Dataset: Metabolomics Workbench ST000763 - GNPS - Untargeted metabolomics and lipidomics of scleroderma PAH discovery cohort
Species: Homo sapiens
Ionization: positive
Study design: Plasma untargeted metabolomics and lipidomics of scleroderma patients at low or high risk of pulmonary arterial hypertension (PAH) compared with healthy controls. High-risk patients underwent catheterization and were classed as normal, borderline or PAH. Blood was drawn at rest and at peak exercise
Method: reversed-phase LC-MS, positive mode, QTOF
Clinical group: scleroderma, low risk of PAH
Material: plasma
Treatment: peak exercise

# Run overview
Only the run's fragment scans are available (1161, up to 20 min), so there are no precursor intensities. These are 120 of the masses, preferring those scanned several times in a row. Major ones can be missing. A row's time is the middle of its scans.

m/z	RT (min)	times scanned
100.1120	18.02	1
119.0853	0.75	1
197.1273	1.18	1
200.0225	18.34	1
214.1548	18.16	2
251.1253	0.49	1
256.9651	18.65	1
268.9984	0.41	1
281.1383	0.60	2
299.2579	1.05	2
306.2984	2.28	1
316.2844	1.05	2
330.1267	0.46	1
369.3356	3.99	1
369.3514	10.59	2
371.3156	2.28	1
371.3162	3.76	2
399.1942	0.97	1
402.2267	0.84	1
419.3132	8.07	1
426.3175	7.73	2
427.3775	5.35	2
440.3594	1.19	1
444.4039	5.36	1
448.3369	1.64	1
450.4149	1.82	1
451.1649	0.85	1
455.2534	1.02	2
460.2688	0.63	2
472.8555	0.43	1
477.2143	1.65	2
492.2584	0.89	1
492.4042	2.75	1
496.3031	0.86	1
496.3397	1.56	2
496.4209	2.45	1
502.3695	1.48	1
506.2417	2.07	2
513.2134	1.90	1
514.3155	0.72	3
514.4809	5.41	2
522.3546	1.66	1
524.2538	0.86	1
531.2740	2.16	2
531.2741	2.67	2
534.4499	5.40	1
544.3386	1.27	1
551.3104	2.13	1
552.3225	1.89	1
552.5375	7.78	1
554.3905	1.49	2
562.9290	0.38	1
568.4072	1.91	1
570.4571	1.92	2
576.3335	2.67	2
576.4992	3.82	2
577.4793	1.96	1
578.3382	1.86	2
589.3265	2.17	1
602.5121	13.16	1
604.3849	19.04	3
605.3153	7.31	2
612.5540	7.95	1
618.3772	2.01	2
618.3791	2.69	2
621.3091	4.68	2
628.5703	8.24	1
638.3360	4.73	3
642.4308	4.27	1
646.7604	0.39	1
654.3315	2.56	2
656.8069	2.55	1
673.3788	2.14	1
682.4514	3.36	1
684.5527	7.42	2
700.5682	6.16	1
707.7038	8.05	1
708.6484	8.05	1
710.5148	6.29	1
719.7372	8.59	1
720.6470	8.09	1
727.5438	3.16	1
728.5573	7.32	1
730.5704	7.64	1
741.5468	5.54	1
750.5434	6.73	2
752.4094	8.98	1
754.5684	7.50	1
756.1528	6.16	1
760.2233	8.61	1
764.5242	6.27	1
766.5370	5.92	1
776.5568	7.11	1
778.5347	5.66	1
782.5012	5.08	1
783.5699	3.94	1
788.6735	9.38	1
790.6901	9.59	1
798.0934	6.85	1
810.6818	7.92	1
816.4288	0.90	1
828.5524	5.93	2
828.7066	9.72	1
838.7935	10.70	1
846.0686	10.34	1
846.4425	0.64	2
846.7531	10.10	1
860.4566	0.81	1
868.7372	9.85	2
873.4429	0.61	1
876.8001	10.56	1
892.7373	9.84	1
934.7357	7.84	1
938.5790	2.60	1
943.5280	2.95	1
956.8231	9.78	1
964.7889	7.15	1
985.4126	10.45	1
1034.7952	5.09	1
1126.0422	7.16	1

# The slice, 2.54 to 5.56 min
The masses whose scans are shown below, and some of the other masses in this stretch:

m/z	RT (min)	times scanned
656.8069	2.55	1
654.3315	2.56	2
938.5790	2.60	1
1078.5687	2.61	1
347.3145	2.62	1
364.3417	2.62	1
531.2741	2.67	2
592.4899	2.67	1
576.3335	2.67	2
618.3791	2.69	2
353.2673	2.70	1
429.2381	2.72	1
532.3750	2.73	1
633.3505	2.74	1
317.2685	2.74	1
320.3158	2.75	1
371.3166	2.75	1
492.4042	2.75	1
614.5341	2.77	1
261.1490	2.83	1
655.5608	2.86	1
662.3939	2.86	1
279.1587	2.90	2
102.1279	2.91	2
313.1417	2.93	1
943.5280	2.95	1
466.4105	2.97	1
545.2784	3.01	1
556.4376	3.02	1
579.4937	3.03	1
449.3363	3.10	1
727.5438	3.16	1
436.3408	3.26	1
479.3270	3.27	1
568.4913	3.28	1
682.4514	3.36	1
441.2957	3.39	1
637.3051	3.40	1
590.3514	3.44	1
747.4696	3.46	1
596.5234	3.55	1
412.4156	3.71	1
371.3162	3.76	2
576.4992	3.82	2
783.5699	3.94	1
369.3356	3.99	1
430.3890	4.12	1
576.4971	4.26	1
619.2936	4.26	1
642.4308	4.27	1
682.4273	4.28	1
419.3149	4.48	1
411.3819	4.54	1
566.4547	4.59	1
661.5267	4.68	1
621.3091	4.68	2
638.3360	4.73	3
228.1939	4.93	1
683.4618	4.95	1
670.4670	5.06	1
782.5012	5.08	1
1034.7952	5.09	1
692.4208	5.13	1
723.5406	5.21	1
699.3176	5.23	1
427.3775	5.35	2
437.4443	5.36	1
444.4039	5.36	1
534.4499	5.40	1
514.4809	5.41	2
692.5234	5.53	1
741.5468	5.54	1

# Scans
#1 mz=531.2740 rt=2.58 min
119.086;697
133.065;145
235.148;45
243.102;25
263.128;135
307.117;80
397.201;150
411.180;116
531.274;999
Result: Best ion formula, uncertain: C33H39O6+. Another ion of the same compound would help confirm this.
Peak formulas, by exact mass: 119.086 = C9H11+ | 133.065 = C9H9O+ | 235.148 = C18H19+ | 263.128 = C15H19O4+ | 307.117 = C16H19O6+ | 397.201 = C24H29O5+ | 411.180 = C24H27O6+ | 531.274 = C33H39O6+ precursor

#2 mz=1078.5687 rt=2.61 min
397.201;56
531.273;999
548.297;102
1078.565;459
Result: Best ion formula, uncertain: C66H80NO12+. Another ion of the same compound would help confirm this. Much of the strong signal is not assigned to this ion.

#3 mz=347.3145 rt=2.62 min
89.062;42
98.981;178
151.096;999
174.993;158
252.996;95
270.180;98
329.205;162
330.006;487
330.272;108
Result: The ion is C20H43O4+. A better scan would help confirm this.

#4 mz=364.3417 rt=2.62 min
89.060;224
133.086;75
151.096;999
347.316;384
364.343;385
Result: [M+NH4]+ of C20H42O4; probably 2-[2-(2-tetradecoxyethoxy)ethoxy]ethanol, CCCCCCCCCCCCCCOCCOCCOCCO or a near isomer. Class: Organooxygen compounds.
Peak formulas, by exact mass: 151.096 = C6H15O4+ | 347.316 = C20H43O4+ (loss of NH3) | 364.343 = C20H46NO4+ precursor

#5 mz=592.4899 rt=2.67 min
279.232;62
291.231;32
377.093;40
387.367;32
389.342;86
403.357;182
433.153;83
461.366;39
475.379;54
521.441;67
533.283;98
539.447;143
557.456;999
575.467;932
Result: Ranked ion formulas (unconfirmed): C36H66NO5+ 0.53. Top candidate: [M+NH4]+ of C36H62O5. If C36H66NO5+: assigned product ions: 575.467 C36H63O5+, 557.456 C36H61O4+, 539.447 C36H59O3+, 475.379 C30H51O4+, 403.357 C27H47O2+, 389.342 C26H45O2+, 279.232 C18H31O2+. Precursor loses NH3 to 575.467, H2O + NH3 to 557.456.

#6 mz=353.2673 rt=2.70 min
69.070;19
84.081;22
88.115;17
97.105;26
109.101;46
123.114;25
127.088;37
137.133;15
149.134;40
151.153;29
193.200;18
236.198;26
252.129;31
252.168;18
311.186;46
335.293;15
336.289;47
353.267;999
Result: Fragments with one fitting formula: 137.133 C10H17+, 127.088 C6H11N2O+, 109.101 C8H13+, 84.081 C5H10N+, 69.070 C5H9+.

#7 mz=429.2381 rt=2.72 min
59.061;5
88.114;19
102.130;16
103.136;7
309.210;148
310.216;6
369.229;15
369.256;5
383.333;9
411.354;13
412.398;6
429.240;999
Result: Ranked ion formulas (unconfirmed): C24H33N2O5+ 0.19.

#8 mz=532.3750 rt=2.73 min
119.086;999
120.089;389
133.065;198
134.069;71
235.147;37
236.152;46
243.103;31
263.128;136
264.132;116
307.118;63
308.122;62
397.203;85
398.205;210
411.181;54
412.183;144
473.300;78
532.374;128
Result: Best ion formula, uncertain: C26H56NNaO6P+. A better scan would help confirm this.
Peak formulas, by exact mass: 119.086 = C9H11+ | 133.065 = C9H9O+ | 308.122 = C10H24NNaO6P+ | 473.300 = C23H47NaO6P+ (loss of C3H9N) | 532.374 = C26H56NNaO6P+ precursor

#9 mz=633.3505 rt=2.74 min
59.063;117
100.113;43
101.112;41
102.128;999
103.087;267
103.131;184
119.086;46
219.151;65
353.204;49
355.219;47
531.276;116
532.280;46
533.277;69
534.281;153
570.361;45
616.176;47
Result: Fragments with one fitting formula: 103.087 C4H11N2O+, 102.128 C6H16N+.

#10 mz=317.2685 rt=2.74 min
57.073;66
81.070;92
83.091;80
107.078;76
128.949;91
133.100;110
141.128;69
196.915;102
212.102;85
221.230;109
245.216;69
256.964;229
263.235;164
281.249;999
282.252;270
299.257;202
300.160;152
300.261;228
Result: The ion is C18H37O4+.

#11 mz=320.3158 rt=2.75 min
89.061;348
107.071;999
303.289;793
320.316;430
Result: Tentatively 2-(2-tetradecoxyethoxy)ethanol, CCCCCCCCCCCCCCOCCOCCO or a related isomer (C18H38O3, [M+NH4]+).
Peak formulas, by exact mass: 107.071 = C4H11O3+ | 303.289 = C18H39O3+ (loss of NH3) | 320.316 = C18H42NO3+ precursor

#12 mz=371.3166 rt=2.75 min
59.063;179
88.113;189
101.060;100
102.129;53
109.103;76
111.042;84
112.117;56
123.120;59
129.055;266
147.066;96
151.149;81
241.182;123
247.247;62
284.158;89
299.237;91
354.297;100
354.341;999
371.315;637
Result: The ion is C22H43O4+. A better scan would help confirm this.

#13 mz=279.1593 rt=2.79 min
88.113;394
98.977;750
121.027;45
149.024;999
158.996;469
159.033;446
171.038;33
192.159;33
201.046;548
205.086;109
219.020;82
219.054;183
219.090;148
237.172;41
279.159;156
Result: Reads as calcium adduct ion (CaC10H27N2O4+).

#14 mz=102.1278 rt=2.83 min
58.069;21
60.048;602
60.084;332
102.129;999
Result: Best ion formula, uncertain: C6H16N+.

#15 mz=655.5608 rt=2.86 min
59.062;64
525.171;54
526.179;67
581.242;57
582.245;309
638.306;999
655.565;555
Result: Best ion formula, uncertain: C38H75N2O6+. Another ion of the same compound would help confirm this. Much of the strong signal is not assigned to this ion.

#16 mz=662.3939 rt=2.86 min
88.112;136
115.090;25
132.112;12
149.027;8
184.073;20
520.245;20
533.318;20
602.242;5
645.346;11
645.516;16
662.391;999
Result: Fragments with one fitting formula: 132.112 C5H14N3O+, 88.112 C5H14N+.

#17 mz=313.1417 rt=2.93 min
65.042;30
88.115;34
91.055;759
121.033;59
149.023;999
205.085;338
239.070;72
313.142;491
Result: [M+H]+ of C19H20O4; probably Benzyl butyl phthalate, CCCCOC(=O)c1ccccc1C(=O)OCc1ccccc1 or a near isomer. Class: Benzene and substituted derivatives. A better scan would help confirm this.
Peak formulas, by exact mass: 91.055 = C7H7+ | 149.023 = C8H5O3+ | 205.085 = C12H13O3+ | 239.070 = C15H11O3+ (loss of C4H10O) | 313.142 = C19H21O4+ precursor

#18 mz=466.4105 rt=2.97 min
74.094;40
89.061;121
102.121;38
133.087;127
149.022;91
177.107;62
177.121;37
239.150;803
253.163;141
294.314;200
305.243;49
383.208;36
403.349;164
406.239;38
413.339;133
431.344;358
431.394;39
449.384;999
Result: Tentatively CCCCCCCCCCCCCCCOCCOCCOCCOCCOCCO or a related isomer (C25H52O6, [M+NH4]+). A better scan would help confirm this.
Peak formulas, by exact mass: 239.150 = C10H23O6+ | 449.384 = C25H53O6+ (loss of NH3)

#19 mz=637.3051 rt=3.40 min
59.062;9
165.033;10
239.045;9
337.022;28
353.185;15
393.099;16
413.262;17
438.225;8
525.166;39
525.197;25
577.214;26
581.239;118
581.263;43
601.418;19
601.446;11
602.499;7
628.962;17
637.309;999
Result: Best ion formula, uncertain: C33H51O8P2+. Another ion of the same compound would help confirm this.

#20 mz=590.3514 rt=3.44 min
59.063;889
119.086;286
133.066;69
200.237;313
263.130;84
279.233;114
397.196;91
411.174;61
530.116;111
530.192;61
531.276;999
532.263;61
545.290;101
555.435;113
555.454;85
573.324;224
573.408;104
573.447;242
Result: Fragments with one fitting formula: 119.086 C9H11+.

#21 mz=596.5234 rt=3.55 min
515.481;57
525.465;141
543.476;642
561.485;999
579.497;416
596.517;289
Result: Best ion formula, uncertain: C36H70NO5+.
Peak formulas, by exact mass: 515.481 = C35H63O2+ | 525.465 = C36H61O2+ | 543.476 = C36H63O3+ (loss of 2 H2O + NH3) | 561.485 = C36H65O4+ (loss of H2O + NH3) | 579.497 = C36H67O5+ (loss of NH3)

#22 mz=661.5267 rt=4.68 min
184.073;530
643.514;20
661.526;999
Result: Ion C36H74N2O6P+, likely [M+H]+ of C36H73N2O6P; structure open. Class: Sphingolipids.
Peak formulas, by exact mass: 184.073 = C5H15NO4P+ | 661.526 = C36H74N2O6P+ precursor

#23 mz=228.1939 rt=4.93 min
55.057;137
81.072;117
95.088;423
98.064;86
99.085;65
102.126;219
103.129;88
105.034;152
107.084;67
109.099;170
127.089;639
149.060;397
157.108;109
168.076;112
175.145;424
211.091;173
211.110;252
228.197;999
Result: Fragments with one fitting formula: 157.108 C6H13N4O+.

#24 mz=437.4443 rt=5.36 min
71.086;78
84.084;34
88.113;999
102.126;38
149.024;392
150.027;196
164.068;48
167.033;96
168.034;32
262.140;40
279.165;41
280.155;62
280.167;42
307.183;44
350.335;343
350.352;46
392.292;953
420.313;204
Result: Fragments with one fitting formula: 88.113 C5H14N+, 71.086 C5H11+.

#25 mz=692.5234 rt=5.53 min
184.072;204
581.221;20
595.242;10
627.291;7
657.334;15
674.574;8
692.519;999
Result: Fragments are those of a phosphatidylcholine. Mass fits PC 29:0, C37H74NO8P, as [M+H]+. Only the total of carbons and double bonds is known.

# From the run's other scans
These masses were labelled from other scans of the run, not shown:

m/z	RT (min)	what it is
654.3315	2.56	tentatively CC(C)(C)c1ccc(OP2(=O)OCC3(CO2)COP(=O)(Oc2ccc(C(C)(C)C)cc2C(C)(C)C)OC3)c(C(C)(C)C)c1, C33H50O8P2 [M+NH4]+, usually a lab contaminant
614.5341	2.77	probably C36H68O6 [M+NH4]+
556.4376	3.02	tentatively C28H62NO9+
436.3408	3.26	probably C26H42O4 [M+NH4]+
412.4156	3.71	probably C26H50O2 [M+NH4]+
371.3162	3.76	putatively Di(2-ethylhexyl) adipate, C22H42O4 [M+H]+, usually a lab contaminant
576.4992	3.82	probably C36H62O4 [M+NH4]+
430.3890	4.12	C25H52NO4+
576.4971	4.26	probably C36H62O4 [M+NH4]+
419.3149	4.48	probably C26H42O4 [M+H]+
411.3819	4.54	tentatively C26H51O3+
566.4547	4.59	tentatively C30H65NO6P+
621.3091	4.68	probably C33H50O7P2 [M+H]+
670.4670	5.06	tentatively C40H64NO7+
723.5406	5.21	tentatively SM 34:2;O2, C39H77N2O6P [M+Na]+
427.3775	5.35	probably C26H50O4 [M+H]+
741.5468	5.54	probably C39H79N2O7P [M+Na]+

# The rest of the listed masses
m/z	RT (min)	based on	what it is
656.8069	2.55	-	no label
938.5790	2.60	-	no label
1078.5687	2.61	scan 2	tentatively C66H80NO12+ (the spectrum may be mixed)
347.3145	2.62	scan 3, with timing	probably [M+H]+ of the molecule that gives 364.3417 (likely 2-[2-(2-tetradecoxyethoxy)ethoxy]ethanol or an isomer), usually a lab contaminant
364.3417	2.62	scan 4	likely 2-[2-(2-tetradecoxyethoxy)ethoxy]ethanol or an isomer, C20H42O4 [M+NH4]+, usually a lab contaminant
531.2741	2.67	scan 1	tentatively C33H39O6+
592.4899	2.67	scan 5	no label
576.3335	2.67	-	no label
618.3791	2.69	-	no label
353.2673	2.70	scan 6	no label
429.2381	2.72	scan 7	no label
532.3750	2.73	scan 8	tentatively C26H56NNaO6P+
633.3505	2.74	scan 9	no label
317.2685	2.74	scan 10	probably C18H37O4+
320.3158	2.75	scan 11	tentatively 2-(2-tetradecoxyethoxy)ethanol or an isomer, C18H38O3 [M+NH4]+, usually a lab contaminant
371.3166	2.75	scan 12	probably C22H43O4+
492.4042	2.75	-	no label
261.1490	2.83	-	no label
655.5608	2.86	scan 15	tentatively C38H75N2O6+ (the spectrum may be mixed)
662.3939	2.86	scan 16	no label
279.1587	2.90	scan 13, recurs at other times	probably a calcium adduct ion (perhaps background, or a peak's tail)
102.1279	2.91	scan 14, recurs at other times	tentatively C6H16N+ (perhaps background, or a peak's tail)
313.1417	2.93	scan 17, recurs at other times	likely Benzyl butyl phthalate or an isomer, C19H20O4 [M+H]+, usually a lab contaminant (perhaps background, or a peak's tail)
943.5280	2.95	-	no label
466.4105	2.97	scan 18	tentatively CCCCCCCCCCCCCCCOCCOCCOCCOCCOCCO or an isomer, C25H52O6 [M+NH4]+, usually a lab contaminant
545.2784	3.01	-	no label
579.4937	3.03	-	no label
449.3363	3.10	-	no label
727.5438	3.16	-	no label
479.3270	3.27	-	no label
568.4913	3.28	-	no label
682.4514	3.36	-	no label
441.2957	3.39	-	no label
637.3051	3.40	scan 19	tentatively C33H51O8P2+
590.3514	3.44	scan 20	no label
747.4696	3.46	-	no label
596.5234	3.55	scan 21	tentatively C36H70NO5+
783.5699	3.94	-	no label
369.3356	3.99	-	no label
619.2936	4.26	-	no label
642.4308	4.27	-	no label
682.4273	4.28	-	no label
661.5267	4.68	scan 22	probably C36H73N2O6P [M+H]+
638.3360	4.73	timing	probably [M+NH4]+ of the molecule that gives 621.3091 (C33H50O7P2)
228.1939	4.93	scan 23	no label
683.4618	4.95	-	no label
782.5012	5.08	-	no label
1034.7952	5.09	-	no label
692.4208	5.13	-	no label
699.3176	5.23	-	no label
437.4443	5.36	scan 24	no label
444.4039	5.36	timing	probably [M+NH4]+ of the molecule that gives 427.3775 (C26H50O4)
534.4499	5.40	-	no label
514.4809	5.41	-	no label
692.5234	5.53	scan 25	PC 29:0, C37H74NO8P [M+H]+

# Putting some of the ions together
- At 2.62 min, 2 masses probably come from one molecule, likely 2-[2-(2-tetradecoxyethoxy)ethoxy]ethanol or an isomer (C20H42O4), usually a lab contaminant: 364.3417 [M+NH4]+ and 347.3145 [M+H]+.
- At 4.68 min, 2 masses probably come from one molecule, C33H50O7P2: 621.3091 [M+H]+ and 638.3360 [M+NH4]+.
- At 5.35 min, 2 masses probably come from one molecule, C26H50O4: 427.3775 [M+H]+ and 444.4039 [M+NH4]+.